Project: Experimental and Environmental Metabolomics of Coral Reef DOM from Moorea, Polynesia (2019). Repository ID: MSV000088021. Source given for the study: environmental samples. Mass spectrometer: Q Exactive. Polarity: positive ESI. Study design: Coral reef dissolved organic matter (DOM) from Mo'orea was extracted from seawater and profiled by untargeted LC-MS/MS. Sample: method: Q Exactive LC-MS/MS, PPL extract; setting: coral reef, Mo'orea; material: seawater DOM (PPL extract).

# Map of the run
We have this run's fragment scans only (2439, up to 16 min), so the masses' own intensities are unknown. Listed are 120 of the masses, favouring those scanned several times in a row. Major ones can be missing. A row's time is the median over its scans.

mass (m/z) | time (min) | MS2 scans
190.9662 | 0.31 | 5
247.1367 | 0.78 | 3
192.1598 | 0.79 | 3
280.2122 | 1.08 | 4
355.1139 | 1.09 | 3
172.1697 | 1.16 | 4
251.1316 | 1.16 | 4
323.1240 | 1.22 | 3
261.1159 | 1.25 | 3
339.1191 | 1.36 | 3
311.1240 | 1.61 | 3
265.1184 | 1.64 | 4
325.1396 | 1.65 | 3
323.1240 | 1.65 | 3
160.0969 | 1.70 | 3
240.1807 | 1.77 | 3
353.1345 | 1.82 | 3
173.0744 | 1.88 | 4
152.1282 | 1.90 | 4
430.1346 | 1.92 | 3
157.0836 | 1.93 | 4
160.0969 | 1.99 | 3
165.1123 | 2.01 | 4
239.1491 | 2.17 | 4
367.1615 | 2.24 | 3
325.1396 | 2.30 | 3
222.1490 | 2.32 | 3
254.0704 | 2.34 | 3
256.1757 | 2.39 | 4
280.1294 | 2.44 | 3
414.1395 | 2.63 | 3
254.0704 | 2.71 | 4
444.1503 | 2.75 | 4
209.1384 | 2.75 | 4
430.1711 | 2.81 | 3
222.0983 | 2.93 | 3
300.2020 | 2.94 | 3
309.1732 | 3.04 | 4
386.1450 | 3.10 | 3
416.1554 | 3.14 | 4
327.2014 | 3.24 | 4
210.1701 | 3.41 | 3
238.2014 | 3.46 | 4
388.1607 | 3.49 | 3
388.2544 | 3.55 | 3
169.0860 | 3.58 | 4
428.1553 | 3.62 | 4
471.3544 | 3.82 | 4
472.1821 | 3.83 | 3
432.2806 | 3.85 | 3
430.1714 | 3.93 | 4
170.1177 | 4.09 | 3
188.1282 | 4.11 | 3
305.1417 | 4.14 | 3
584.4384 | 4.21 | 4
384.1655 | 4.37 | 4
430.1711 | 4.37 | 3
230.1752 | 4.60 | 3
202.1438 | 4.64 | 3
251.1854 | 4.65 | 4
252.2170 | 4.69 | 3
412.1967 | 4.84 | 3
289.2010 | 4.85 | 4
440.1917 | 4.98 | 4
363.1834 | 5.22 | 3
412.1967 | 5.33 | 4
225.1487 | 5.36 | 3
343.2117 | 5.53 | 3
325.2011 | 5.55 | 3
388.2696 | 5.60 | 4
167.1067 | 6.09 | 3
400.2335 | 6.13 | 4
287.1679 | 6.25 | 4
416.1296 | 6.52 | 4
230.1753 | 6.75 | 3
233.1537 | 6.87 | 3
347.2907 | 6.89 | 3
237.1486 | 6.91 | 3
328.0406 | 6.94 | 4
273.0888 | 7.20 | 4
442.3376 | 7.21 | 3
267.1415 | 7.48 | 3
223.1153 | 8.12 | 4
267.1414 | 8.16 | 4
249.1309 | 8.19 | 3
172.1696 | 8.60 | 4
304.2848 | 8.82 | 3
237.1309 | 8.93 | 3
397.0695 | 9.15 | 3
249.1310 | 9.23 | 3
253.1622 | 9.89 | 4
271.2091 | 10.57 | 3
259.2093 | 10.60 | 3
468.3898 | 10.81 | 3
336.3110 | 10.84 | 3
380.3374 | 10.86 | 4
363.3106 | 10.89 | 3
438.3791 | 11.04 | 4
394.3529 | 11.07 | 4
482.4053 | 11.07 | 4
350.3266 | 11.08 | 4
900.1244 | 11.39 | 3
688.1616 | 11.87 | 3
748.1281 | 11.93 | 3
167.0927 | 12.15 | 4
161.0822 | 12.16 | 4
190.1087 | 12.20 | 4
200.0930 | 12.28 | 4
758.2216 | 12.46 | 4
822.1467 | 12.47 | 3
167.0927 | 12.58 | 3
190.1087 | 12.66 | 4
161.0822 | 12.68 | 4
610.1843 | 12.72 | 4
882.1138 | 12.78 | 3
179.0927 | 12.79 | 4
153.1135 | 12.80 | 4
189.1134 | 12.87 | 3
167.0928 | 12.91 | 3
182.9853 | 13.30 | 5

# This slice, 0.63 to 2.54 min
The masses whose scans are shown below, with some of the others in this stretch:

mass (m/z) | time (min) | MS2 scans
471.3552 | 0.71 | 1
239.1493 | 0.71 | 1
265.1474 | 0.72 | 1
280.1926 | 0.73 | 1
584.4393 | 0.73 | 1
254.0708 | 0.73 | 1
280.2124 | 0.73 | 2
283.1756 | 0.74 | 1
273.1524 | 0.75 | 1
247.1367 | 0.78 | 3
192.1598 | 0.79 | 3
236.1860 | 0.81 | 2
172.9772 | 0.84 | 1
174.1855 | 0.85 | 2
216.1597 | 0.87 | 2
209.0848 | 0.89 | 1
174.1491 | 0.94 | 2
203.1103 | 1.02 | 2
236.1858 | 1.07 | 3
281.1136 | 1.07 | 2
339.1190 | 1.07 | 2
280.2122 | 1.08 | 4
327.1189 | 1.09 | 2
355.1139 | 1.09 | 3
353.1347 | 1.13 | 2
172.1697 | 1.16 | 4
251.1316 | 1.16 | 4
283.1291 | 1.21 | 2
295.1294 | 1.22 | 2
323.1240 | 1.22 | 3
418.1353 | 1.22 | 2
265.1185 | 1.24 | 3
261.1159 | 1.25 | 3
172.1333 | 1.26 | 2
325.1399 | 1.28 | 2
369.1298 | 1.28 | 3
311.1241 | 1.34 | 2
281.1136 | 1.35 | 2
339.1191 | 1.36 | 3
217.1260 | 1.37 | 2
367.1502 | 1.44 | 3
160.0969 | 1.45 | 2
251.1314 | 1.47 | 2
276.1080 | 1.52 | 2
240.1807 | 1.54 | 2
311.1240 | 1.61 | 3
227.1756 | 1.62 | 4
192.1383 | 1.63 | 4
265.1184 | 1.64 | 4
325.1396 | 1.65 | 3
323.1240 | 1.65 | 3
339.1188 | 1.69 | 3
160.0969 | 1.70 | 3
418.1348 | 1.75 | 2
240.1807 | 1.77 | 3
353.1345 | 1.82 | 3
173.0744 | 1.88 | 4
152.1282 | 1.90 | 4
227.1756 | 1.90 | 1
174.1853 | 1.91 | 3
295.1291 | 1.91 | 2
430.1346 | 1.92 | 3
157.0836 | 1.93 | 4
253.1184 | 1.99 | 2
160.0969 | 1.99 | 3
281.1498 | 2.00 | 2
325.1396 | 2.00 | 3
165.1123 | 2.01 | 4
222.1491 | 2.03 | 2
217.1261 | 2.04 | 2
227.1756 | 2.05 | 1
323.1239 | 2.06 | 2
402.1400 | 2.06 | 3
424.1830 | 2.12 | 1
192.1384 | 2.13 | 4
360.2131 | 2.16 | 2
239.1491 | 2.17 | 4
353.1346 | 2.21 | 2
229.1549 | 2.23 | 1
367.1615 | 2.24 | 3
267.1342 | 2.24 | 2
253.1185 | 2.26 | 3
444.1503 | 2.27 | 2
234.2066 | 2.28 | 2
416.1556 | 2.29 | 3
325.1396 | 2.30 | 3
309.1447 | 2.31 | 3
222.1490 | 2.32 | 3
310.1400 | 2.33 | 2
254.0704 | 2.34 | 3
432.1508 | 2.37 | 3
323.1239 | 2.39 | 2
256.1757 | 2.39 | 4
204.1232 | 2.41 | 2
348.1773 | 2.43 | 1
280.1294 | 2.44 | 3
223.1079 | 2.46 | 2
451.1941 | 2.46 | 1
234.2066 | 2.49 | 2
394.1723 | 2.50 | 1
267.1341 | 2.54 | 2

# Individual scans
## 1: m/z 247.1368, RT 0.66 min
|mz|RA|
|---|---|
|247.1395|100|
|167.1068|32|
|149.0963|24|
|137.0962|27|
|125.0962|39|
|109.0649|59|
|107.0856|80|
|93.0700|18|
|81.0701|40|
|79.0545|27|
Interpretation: Tentative formulas, best first: C12H23O3S+, score 0.42. Small ions: 125.0962 C8H13O+, 81.0701 C6H9+.

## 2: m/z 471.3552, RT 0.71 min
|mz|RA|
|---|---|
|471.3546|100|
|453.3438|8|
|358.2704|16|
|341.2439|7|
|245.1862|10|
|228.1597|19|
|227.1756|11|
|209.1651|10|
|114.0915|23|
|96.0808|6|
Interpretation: Tentatively NCCCCCC(=O)NCCCCCC(=O)NCCCCCC(=O)NCCCCCC(=O)O or a related isomer (C24H46N4O5, [M+H]+). Likely class: Fatty Acyls.
Fragment ions:
  96.0808 C6H10N+
  114.0915 C6H12NO+
  209.1651 C12H21N2O+
  227.1756 C12H23N2O2+
  228.1597 C12H22NO3+
  245.1862 C12H25N2O3+
  341.2439 C18H33N2O4+
  358.2704 C18H36N3O4+
  453.3438 C24H45N4O4+ loss of H2O
  471.3546 C24H47N4O5+ precursor
Structure candidates for C24H46N4O5 [M+H]+, most likely first:
  NCCCCCC(=O)NCCCCCC(=O)NCCCCCC(=O)NCCCCCC(=O)O 0.45
  not listed 0.55

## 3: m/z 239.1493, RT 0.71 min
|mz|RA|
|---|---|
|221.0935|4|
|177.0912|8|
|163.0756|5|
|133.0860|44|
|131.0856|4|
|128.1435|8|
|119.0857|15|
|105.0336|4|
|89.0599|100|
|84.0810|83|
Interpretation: Small ions: 133.0860 C6H13O3+, 128.1435 C8H18N+, 89.0599 C4H9O2+, 84.0810 C5H10N+.

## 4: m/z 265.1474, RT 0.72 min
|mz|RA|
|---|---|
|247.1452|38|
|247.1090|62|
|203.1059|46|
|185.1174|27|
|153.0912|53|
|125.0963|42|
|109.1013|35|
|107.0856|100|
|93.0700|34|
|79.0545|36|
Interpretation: Small ions: 109.1013 C8H13+, 107.0856 C8H11+, 93.0700 C7H9+, 79.0545 C6H7+.

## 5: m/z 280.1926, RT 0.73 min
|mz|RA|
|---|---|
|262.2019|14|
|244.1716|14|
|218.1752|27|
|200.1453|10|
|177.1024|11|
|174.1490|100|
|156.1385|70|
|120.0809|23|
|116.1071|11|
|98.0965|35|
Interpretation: Losses from the precursor: 2 H2O to 244.1716. Small ions: 174.1490 C9H20NO2+, 156.1385 C9H18NO+, 120.0809 C8H10N+, 116.1071 C6H14NO+, 98.0965 C6H12N+.

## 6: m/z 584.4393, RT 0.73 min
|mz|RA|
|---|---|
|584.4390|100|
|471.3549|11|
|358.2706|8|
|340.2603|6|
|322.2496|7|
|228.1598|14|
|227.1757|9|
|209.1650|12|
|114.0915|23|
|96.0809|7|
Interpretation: [M+H]+ of C30H57N5O6, probably NCCCCCC(=O)NCCCCCC(=O)NCCCCCC(=O)NCCCCCC(=O)NCCCCCC(=O)O. Likely class: Fatty Acyls.
Fragment ions:
  96.0809 C6H10N+
  114.0915 C6H12NO+ (*C(=O)CCCCCN)
  209.1650 C12H21N2O+
  227.1757 C12H23N2O2+ (*C(=O)CCCCCNC(=O)CCCCCN)
  228.1598 C12H22NO3+ (*CCCCCC(=O)NCCCCCC(=O)O)
  322.2496 C18H32N3O2+
  340.2603 C18H34N3O3+ (*C(=O)CCCCCNC(=O)CCCCCNC(=O)CCCCCN)
  358.2706 C18H36N3O4+ (*NCCCCCC(=O)NCCCCCC(=O)NCCCCCC(=O)O)
  471.3549 C24H47N4O5+ (*NCCCCCC(=O)NCCCCCC(=O)NCCCCCC(=O)NCCCCCC(=O)O)
  584.4390 C30H58N5O6+ precursor
Structure candidates for C30H57N5O6 [M+H]+, most likely first:
  NCCCCCC(=O)NCCCCCC(=O)NCCCCCC(=O)NCCCCCC(=O)NCCCCCC(=O)O 0.80
  not listed 0.20

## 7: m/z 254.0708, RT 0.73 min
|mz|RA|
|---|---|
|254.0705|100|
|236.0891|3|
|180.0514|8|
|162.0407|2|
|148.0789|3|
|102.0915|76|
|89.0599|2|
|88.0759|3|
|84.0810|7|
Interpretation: Level 4: C9H12N5O2S+.
Fragment ions:
  84.0810 C5H10N+
  180.0514 C6H6N5O2+ loss of C3H6S
  254.0705 C9H12N5O2S+ precursor

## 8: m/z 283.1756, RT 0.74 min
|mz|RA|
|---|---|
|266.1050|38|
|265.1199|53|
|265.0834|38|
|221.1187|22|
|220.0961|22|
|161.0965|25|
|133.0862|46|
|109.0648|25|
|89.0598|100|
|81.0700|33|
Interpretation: Small ions: 133.0862 C6H13O3+, 89.0598 C4H9O2+, 81.0700 C6H9+.

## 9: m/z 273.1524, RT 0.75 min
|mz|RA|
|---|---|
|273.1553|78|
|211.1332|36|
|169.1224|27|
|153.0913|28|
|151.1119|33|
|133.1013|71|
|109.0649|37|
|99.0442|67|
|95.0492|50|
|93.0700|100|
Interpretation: Tentative formulas, best first: C14H25O3S+, score 0.64. Assuming C14H25O3S+: fragments: 211.1332 C12H19O3+, 169.1224 C10H17O2+, 153.0913 C9H13O2+, 151.1119 C10H15O+, 133.1013 C10H13+, 109.0649 C7H9O+, 99.0442 C5H7O2+, 95.0492 C6H7O+, 93.0700 C7H9+.

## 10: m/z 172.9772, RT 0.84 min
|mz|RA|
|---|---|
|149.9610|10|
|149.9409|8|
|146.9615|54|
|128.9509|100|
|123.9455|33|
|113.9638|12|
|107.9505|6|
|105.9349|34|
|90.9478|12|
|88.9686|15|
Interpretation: Likely inorganic or metal-containing ion.

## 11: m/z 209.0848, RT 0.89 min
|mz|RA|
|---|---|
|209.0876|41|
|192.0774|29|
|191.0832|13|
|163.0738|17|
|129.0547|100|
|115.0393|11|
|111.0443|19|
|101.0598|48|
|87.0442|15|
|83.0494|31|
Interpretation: Tentative formulas, best first: C8H17O4S+, score 0.17. Small ions: 101.0598 C5H9O2+, 87.0442 C4H7O2+.

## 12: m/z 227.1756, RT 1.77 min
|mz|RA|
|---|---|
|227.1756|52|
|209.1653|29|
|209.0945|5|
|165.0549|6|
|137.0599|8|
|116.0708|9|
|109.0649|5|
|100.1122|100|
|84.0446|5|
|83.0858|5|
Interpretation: Ion formula C12H23N2O2+; adduct and structure open.
Fragment ions:
  83.0858 C6H11+
  84.0446 C4H6NO+
  100.1122 C6H14N+
  109.0649 C7H9O+
  116.0708 C5H10NO2+
  209.1653 C12H21N2O+ loss of H2O
  227.1756 C12H23N2O2+ precursor

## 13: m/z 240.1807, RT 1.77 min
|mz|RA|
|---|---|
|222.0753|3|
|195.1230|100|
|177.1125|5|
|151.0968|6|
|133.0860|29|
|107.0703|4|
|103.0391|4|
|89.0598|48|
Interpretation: Ion C10H26NO5+, likely [M+NH4]+ of C10H22O5; structure open.
Fragment ions:
  89.0598 C4H9O2+
  151.0968 C6H15O4+ loss of C4H11NO
  177.1125 C8H17O4+
  195.1230 C8H19O5+ loss of C2H7N
Structure candidates for C10H22O5 [M+NH4]+, most likely first:
  3,6,9,12-Tetraoxatetradecan-1-ol, CCOCCOCCOCCOCCO 0.43
  not listed 0.57

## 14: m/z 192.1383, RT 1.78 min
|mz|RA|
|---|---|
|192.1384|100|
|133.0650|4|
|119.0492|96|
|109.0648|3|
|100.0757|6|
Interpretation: Ion formula C12H18NO+; adduct and structure open. Likely class: Benzene and substituted derivatives.
Fragment ions:
  100.0757 C5H10NO+ loss of C7H8
  119.0492 C8H7O+ loss of C4H11N
  133.0650 C9H9O+ loss of C3H9N
  192.1384 C12H18NO+ precursor

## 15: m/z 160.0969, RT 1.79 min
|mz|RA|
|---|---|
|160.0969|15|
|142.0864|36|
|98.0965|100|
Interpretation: Ion C7H14NO3+, likely [M+H]+ of C7H13NO3; structure open.
Fragment ions:
  98.0965 C6H12N+ loss of CH2O3
  142.0864 C7H12NO2+ loss of H2O
  160.0969 C7H14NO3+ precursor
Structure candidates for C7H13NO3 [M+H]+, most likely first:
  7-amino-3-oxoheptanoic acid, NCCCCC(=O)CC(=O)O 0.10
  not listed 0.90

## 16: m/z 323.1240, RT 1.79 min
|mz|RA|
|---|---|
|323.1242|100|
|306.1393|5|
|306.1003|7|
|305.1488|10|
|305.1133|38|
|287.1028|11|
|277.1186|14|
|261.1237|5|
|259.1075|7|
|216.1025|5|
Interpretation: Ion formula C15H19N2O6+; adduct and structure open.
Fragment ions:
  216.1025 C13H14NO2+
  259.1075 C14H15N2O3+ loss of CH2O2 + H2O
  261.1237 C14H17N2O3+ loss of CH2O3
  277.1186 C14H17N2O4+ loss of CH2O2
  287.1028 C15H15N2O4+ loss of 2 H2O
  305.1133 C15H17N2O5+ loss of H2O
  323.1242 C15H19N2O6+ precursor

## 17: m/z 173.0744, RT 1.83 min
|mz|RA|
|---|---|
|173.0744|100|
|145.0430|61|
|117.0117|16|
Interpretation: Ion C7H13N2OS+, likely [M+H]+ of C7H12N2OS; structure open.
Fragment ions:
  117.0117 C3H5N2OS+ loss of C4H8
  145.0430 C5H9N2OS+ loss of C2H4
  173.0744 C7H13N2OS+ precursor

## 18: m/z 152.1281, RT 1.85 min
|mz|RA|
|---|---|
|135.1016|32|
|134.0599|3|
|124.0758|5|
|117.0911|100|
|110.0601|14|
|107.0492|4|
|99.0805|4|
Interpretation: Ion C6H18NO3+, likely [M+NH4]+ of C6H14O3; structure open.
Fragment ions:
  117.0911 C6H13O2+ loss of H2O + NH3
  135.1016 C6H15O3+ loss of NH3
Structure candidates for C6H14O3 [M+NH4]+, most likely first:
  Trimethylolpropane, CCC(CO)(CO)CO 0.25
  1,1'-oxydi-2-propanol, CC(O)COCC(C)O 0.13
  3-(3-hydroxypropoxy)propan-1-ol, OCCCOCCCO 0.03
  not listed 0.59

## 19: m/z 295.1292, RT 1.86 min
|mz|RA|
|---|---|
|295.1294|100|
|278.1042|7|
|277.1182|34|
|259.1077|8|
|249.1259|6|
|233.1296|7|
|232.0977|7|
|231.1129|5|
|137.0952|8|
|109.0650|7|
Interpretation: Ion formula C14H19N2O5+; adduct and structure open.
Fragment ions:
  109.0650 C7H9O+
  231.1129 C13H15N2O2+ loss of CH2O2 + H2O
  232.0977 C13H14NO3+ loss of CH5NO2
  233.1296 C13H17N2O2+ loss of CH2O3
  259.1077 C14H15N2O3+ loss of 2 H2O
  277.1182 C14H17N2O4+ loss of H2O
  295.1294 C14H19N2O5+ precursor

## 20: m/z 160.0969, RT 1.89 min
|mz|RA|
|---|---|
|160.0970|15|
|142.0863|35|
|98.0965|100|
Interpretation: Ion C7H14NO3+, likely [M+H]+ of C7H13NO3; structure open.
Fragment ions:
  98.0965 C6H12N+ loss of CH2O3
  142.0863 C7H12NO2+ loss of H2O
  160.0970 C7H14NO3+ precursor
Structure candidates for C7H13NO3 [M+H]+, most likely first:
  7-amino-3-oxoheptanoic acid, NCCCCC(=O)CC(=O)O 0.10
  not listed 0.90

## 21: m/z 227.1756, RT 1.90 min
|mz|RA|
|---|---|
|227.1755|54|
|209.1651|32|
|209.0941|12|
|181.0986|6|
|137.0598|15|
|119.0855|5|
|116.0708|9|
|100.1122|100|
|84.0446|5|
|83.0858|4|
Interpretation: Ion formula C12H23N2O2+; adduct and structure open.
Fragment ions:
  83.0858 C6H11+
  84.0446 C4H6NO+
  100.1122 C6H14N+
  116.0708 C5H10NO2+
  119.0855 C9H11+
  209.1651 C12H21N2O+ loss of H2O
  227.1755 C12H23N2O2+ precursor

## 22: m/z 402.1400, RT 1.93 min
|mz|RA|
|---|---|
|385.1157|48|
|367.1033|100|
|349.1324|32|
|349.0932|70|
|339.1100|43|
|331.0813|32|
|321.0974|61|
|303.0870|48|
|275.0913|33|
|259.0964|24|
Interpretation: Ion C17H24NO10+, likely [M+NH4]+ of C17H20O10; structure open.
Fragment ions:
  259.0964 C15H15O4+
  275.0913 C15H15O5+
  303.0870 C16H15O6+
  321.0974 C16H17O7+
  331.0813 C17H15O7+
  349.0932 C17H17O8+ loss of 2 H2O + NH3
  367.1033 C17H19O9+ loss of H2O + NH3

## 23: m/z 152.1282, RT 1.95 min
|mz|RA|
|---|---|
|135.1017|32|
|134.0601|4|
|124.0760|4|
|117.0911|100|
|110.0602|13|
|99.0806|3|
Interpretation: Ion C6H18NO3+, likely [M+NH4]+ of C6H14O3; structure open.
Fragment ions:
  117.0911 C6H13O2+ loss of H2O + NH3
  135.1017 C6H15O3+ loss of NH3
Structure candidates for C6H14O3 [M+NH4]+, most likely first:
  Trimethylolpropane, CCC(CO)(CO)CO 0.25
  1,1'-oxydi-2-propanol, CC(O)COCC(C)O 0.13
  3-(3-hydroxypropoxy)propan-1-ol, OCCCOCCCO 0.03
  not listed 0.59

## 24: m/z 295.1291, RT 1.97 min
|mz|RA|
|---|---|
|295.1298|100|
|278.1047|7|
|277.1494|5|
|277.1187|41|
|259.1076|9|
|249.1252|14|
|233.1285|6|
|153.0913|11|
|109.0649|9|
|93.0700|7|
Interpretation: Ion formula C14H19N2O5+; adduct and structure open.
Fragment ions:
  93.0700 C7H9+
  109.0649 C7H9O+
  153.0913 C9H13O2+
  233.1285 C13H17N2O2+ loss of CH2O3
  259.1076 C14H15N2O3+ loss of 2 H2O
  277.1187 C14H17N2O4+ loss of H2O
  295.1298 C14H19N2O5+ precursor

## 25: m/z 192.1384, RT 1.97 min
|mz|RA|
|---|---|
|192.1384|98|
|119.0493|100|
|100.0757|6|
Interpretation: Ion formula C12H18NO+; adduct and structure open. Likely class: Benzene and substituted derivatives.
Fragment ions:
  100.0757 C5H10NO+ loss of C7H8
  119.0493 C8H7O+ loss of C4H11N
  192.1384 C12H18NO+ precursor

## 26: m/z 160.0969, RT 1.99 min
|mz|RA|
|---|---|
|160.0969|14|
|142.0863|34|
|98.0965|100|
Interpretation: Ion C7H14NO3+, likely [M+H]+ of C7H13NO3; structure open.
Fragment ions:
  98.0965 C6H12N+ loss of CH2O3
  142.0863 C7H12NO2+ loss of H2O
  160.0969 C7H14NO3+ precursor

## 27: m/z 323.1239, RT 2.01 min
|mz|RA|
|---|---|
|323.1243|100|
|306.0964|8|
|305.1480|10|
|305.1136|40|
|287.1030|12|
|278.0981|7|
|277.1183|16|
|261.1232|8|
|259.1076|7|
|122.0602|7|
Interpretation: Ion formula C15H19N2O6+; adduct and structure open.
Fragment ions:
  122.0602 C7H8NO+
  259.1076 C14H15N2O3+ loss of CH2O2 + H2O
  261.1232 C14H17N2O3+ loss of CH2O3
  277.1183 C14H17N2O4+ loss of CH2O2
  287.1030 C15H15N2O4+ loss of 2 H2O
  305.1136 C15H17N2O5+ loss of H2O
  323.1243 C15H19N2O6+ precursor

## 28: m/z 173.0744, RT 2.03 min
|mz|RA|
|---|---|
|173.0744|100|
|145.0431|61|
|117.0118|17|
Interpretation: Ion formula C7H13N2OS+; adduct and structure open.
Fragment ions:
  117.0118 C3H5N2OS+ loss of C4H8
  145.0431 C5H9N2OS+ loss of C2H4
  173.0744 C7H13N2OS+ precursor

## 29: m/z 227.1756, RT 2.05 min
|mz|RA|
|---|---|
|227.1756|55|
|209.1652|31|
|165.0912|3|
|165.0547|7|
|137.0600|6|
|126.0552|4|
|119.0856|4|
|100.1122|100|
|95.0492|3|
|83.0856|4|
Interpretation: Ion formula C12H23N2O2+; adduct and structure open.
Fragment ions:
  100.1122 C6H14N+
  126.0552 C6H8NO2+
  209.1652 C12H21N2O+ loss of H2O
  227.1756 C12H23N2O2+ precursor

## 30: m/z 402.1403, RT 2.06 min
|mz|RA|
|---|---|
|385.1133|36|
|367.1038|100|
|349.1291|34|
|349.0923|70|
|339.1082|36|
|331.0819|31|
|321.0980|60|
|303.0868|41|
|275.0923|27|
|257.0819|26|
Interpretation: Ion C17H24NO10+, likely [M+NH4]+ of C17H20O10; structure open.
Fragment ions:
  257.0819 C15H13O4+
  275.0923 C15H15O5+
  303.0868 C16H15O6+
  321.0980 C16H17O7+
  331.0819 C17H15O7+
  339.1082 C16H19O8+ loss of CH5NO2
  349.0923 C17H17O8+ loss of 2 H2O + NH3
  367.1038 C17H19O9+ loss of H2O + NH3
  385.1133 C17H21O10+ loss of NH3

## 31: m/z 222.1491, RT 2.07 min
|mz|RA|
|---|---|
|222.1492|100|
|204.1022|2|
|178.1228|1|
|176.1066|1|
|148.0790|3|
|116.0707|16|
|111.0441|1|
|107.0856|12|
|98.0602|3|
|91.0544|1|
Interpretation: Best ion formula, uncertain: C13H20NO2+.
Fragment ions:
  91.0544 C7H7+
  98.0602 C5H8NO+
  107.0856 C8H11+
  111.0441 C6H7O2+
  116.0707 C5H10NO2+
  176.1066 C11H14NO+ loss of C2H6O
  178.1228 C11H16NO+ loss of C2H4O
  222.1492 C13H20NO2+ precursor

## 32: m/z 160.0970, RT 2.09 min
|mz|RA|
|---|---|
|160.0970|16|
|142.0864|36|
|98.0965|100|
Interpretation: Ion C7H14NO3+, likely [M+H]+ of C7H13NO3; structure open.
Fragment ions:
  98.0965 C6H12N+ loss of CH2O3
  142.0864 C7H12NO2+ loss of H2O
  160.0970 C7H14NO3+ precursor

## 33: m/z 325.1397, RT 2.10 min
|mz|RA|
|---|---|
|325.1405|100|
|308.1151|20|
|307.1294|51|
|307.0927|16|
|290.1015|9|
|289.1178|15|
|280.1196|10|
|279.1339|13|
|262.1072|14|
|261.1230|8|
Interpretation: Ion formula C15H21N2O6+; adduct and structure open.
Fragment ions:
  261.1230 C14H17N2O3+ loss of CH2O2 + H2O
  262.1072 C14H16NO4+ loss of CH5NO2
  279.1339 C14H19N2O4+ loss of CH2O2
  289.1178 C15H17N2O4+ loss of 2 H2O
  307.1294 C15H19N2O5+ loss of H2O
  325.1405 C15H21N2O6+ precursor

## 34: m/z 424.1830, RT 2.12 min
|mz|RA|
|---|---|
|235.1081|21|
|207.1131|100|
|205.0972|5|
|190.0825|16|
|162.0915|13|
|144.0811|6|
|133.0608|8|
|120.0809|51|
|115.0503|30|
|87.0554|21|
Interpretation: Ion C18H26N5O7+, likely [M+H]+ of C18H25N5O7; structure open. Likely class: Polypeptides.
Fragment ions:
  87.0554 C3H7N2O+
  115.0503 C4H7N2O2+
  120.0809 C8H10N+
  133.0608 C4H9N2O3+
  144.0811 C10H10N+
  162.0915 C10H12NO+
  190.0825 C6H12N3O4+
  205.0972 C11H13N2O2+
  207.1131 C11H15N2O2+
  235.1081 C12H15N2O3+
Structure candidates for C18H25N5O7 [M+H]+, most likely first:
  NC(CO)C(=O)NC(Cc1ccccc1)C(=O)NCC(=O)NCC(=O)NCC(=O)O (in silico) 0.17
  not listed 0.83

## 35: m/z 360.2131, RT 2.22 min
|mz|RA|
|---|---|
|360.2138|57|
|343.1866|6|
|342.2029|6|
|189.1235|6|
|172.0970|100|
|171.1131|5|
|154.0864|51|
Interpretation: Best ion formula, uncertain: C16H30N3O6+.
Fragment ions:
  154.0864 C8H12NO2+
  171.1131 C8H15N2O2+
  172.0970 C8H14NO3+
  189.1235 C8H17N2O3+
  342.2029 C16H28N3O5+ loss of H2O
  343.1866 C16H27N2O6+ loss of NH3
  360.2138 C16H30N3O6+ precursor

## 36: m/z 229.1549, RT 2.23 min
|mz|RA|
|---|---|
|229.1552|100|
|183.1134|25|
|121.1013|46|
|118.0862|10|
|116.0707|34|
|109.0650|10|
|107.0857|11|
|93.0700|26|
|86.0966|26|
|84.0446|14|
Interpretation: Best ion formula, uncertain: C11H21N2O3+.
Fragment ions:
  84.0446 C4H6NO+
  86.0966 C5H12N+
  93.0700 C7H9+
  107.0857 C8H11+
  109.0650 C7H9O+
  116.0707 C5H10NO2+
  118.0862 C5H12NO2+
  121.1013 C9H13+
  183.1134 C9H15N2O2+ loss of C2H6O
  229.1552 C11H21N2O3+ precursor

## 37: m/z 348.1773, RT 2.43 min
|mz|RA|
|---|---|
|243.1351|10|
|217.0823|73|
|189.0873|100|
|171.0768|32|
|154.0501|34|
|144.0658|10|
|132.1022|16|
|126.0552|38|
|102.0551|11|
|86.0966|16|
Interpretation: Ion C14H26N3O7+, likely [M+H]+ of C14H25N3O7; structure open.
Fragment ions:
  86.0966 C5H12N+
  102.0551 C4H8NO2+
  126.0552 C6H8NO2+
  132.1022 C6H14NO2+
  144.0658 C6H10NO3+
  154.0501 C7H8NO3+
  171.0768 C7H11N2O3+
  189.0873 C7H13N2O4+
  217.0823 C8H13N2O5+
  243.1351 C11H19N2O4+

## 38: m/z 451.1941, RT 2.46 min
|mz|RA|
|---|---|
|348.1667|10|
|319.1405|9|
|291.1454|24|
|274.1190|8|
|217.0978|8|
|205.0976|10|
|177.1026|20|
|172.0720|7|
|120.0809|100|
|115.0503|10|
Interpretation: Ion C19H27N6O7+, likely [M+H]+ of C19H26N6O7; structure open. Likely class: Polypeptides.
Fragment ions:
  115.0503 C4H7N2O2+
  120.0809 C8H10N+
  172.0720 C6H10N3O3+
  177.1026 C10H13N2O+
  205.0976 C11H13N2O2+
  217.0978 C12H13N2O2+
  274.1190 C14H16N3O3+
  291.1454 C14H19N4O3+
  319.1405 C15H19N4O4+
  348.1667 C16H22N5O4+
Structure candidates for C19H26N6O7 [M+H]+, most likely first:
  NCC(=O)NCC(=O)NCC(=O)NC(Cc1ccccc1)C(=O)NCC(=O)NCC(=O)O 0.14
  NC(Cc1ccccc1)C(=O)NCC(=O)NCC(=O)NCC(=O)NCC(=O)NCC(=O)O 0.04
  not listed 0.82

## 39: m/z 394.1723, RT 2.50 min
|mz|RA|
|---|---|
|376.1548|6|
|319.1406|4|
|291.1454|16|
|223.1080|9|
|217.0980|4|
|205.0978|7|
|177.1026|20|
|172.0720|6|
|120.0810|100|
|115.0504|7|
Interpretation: Ion C17H24N5O6+, likely [M+H]+ of C17H23N5O6; structure open. Likely class: Polypeptides.
Fragment ions:
  115.0504 C4H7N2O2+
  120.0810 C8H10N+
  172.0720 C6H10N3O3+
  177.1026 C10H13N2O+
  205.0978 C11H13N2O2+
  217.0980 C12H13N2O2+
  223.1080 C11H15N2O3+
  291.1454 C14H19N4O3+
  319.1406 C15H19N4O4+ loss of C2H5NO2
Structure candidates for C17H23N5O6 [M+H]+, most likely first:
  NCC(=O)NCC(=O)NCC(=O)NC(Cc1ccccc1)C(=O)NCC(=O)O (in silico) 0.22
  not listed 0.78

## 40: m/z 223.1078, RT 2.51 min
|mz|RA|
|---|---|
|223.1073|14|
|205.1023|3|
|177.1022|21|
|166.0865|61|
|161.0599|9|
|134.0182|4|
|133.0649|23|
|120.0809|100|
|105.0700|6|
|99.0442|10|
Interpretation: Ion formula C11H15N2O3+; adduct and structure open. Likely class: Carboxylic acids and derivatives.
Fragment ions:
  99.0442 C5H7O2+
  105.0700 C8H9+
  120.0809 C8H10N+
  133.0649 C9H9O+ loss of C2H6N2O2
  161.0599 C10H9O2+ loss of CH6N2O
  166.0865 C9H12NO2+ loss of C2H3NO
  177.1022 C10H13N2O+ loss of CH2O2
  223.1073 C11H15N2O3+ precursor

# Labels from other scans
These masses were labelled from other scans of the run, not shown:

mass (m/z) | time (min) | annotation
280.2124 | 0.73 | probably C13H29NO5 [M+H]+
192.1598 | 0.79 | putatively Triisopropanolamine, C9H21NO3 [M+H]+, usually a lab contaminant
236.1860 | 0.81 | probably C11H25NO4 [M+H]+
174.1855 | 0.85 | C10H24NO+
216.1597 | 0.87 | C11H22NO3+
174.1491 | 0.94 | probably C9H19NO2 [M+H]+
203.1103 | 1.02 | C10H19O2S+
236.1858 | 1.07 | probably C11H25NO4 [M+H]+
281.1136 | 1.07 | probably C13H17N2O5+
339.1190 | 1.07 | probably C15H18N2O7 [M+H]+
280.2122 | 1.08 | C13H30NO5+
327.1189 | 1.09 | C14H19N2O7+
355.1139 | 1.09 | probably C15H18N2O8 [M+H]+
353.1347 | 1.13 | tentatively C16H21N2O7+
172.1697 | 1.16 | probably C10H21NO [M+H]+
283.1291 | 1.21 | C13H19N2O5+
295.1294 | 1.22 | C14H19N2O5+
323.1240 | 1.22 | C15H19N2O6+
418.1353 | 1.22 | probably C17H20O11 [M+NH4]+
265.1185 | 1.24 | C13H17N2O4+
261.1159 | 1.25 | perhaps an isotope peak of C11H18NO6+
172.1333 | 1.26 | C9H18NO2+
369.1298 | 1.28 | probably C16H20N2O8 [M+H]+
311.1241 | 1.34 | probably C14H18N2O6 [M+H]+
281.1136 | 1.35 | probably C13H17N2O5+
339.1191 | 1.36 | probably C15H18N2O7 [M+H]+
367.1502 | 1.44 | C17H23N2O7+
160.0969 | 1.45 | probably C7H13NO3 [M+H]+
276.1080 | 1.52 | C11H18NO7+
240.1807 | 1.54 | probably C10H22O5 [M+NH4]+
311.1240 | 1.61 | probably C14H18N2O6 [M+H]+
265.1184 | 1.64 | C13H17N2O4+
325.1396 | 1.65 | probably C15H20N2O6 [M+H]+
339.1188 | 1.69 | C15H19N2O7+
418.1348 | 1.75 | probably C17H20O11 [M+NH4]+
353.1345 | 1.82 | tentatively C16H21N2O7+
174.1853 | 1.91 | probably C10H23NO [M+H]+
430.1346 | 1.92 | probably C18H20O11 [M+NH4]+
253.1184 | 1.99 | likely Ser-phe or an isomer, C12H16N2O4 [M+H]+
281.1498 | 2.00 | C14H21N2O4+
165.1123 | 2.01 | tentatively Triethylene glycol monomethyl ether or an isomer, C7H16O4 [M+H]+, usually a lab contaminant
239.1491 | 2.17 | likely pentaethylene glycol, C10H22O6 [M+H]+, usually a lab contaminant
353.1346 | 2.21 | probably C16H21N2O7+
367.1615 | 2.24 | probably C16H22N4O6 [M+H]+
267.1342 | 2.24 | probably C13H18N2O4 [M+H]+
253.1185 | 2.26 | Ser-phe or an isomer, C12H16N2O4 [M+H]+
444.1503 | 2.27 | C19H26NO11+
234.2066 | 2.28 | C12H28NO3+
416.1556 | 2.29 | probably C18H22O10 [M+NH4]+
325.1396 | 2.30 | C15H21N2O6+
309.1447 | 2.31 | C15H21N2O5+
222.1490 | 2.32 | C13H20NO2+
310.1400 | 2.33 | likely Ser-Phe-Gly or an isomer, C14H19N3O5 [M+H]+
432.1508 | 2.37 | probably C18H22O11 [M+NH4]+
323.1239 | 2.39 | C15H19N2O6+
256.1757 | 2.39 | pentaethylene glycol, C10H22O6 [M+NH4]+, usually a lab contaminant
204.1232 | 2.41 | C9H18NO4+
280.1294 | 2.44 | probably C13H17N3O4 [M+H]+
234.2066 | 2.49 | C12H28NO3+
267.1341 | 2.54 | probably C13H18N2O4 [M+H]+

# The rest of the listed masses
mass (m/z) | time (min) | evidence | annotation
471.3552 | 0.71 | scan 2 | tentatively NCCCCCC(=O)NCCCCCC(=O)NCCCCCC(=O)NCCCCCC(=O)O or an isomer, C24H46N4O5 [M+H]+, usually a lab contaminant
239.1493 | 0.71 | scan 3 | unknown
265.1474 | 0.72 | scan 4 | unknown
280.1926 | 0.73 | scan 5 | unknown
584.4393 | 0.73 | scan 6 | likely NCCCCCC(=O)NCCCCCC(=O)NCCCCCC(=O)NCCCCCC(=O)NCCCCCC(=O)O, C30H57N5O6 [M+H]+, usually a lab contaminant
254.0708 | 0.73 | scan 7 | C9H12N5O2S+
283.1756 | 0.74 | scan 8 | unknown
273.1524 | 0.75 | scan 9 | unknown
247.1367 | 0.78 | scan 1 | unknown
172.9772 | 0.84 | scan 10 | probably an inorganic or metal-containing ion
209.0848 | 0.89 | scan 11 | unknown
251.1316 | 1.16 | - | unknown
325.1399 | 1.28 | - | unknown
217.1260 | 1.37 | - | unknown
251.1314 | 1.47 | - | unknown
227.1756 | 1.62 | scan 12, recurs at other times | C12H23N2O2+ (perhaps background, or a peak's tail)
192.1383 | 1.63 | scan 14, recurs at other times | C12H18NO+ (perhaps background, or a peak's tail)
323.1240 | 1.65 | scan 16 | C15H19N2O6+
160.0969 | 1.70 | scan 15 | probably C7H13NO3 [M+H]+
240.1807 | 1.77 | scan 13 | probably C10H22O5 [M+NH4]+
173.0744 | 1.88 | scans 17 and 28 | probably C7H12N2OS [M+H]+
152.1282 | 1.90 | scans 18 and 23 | probably C6H14O3 [M+NH4]+
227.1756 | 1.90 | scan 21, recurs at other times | C12H23N2O2+ (perhaps background, or a peak's tail)
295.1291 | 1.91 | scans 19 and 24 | C14H19N2O5+
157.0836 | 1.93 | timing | probably [M+Na]+ of the molecule that gives 152.1282 (C6H14O3)
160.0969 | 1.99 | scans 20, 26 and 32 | probably C7H13NO3 [M+H]+
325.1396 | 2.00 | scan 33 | C15H21N2O6+
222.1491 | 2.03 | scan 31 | tentatively C13H20NO2+
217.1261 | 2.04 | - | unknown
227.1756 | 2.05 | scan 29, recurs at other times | C12H23N2O2+ (perhaps background, or a peak's tail)
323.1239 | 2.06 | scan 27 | C15H19N2O6+
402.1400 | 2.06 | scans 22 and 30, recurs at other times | probably C17H20O10 [M+NH4]+ (perhaps background, or a peak's tail)
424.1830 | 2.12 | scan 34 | probably C18H25N5O7 [M+H]+
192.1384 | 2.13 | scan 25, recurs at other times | C12H18NO+ (perhaps background, or a peak's tail)
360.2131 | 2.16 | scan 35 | tentatively C16H30N3O6+
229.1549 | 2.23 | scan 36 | tentatively C11H21N2O3+
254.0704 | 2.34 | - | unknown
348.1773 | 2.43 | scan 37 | probably C14H25N3O7 [M+H]+
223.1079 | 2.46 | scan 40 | C11H15N2O3+
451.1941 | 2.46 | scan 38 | probably C19H26N6O7 [M+H]+
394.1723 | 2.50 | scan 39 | probably C17H23N5O6 [M+H]+

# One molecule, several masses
- At 1.90 min, 2 masses probably come from one molecule, C6H14O3: 152.1282 [M+NH4]+ and 157.0836 [M+Na]+.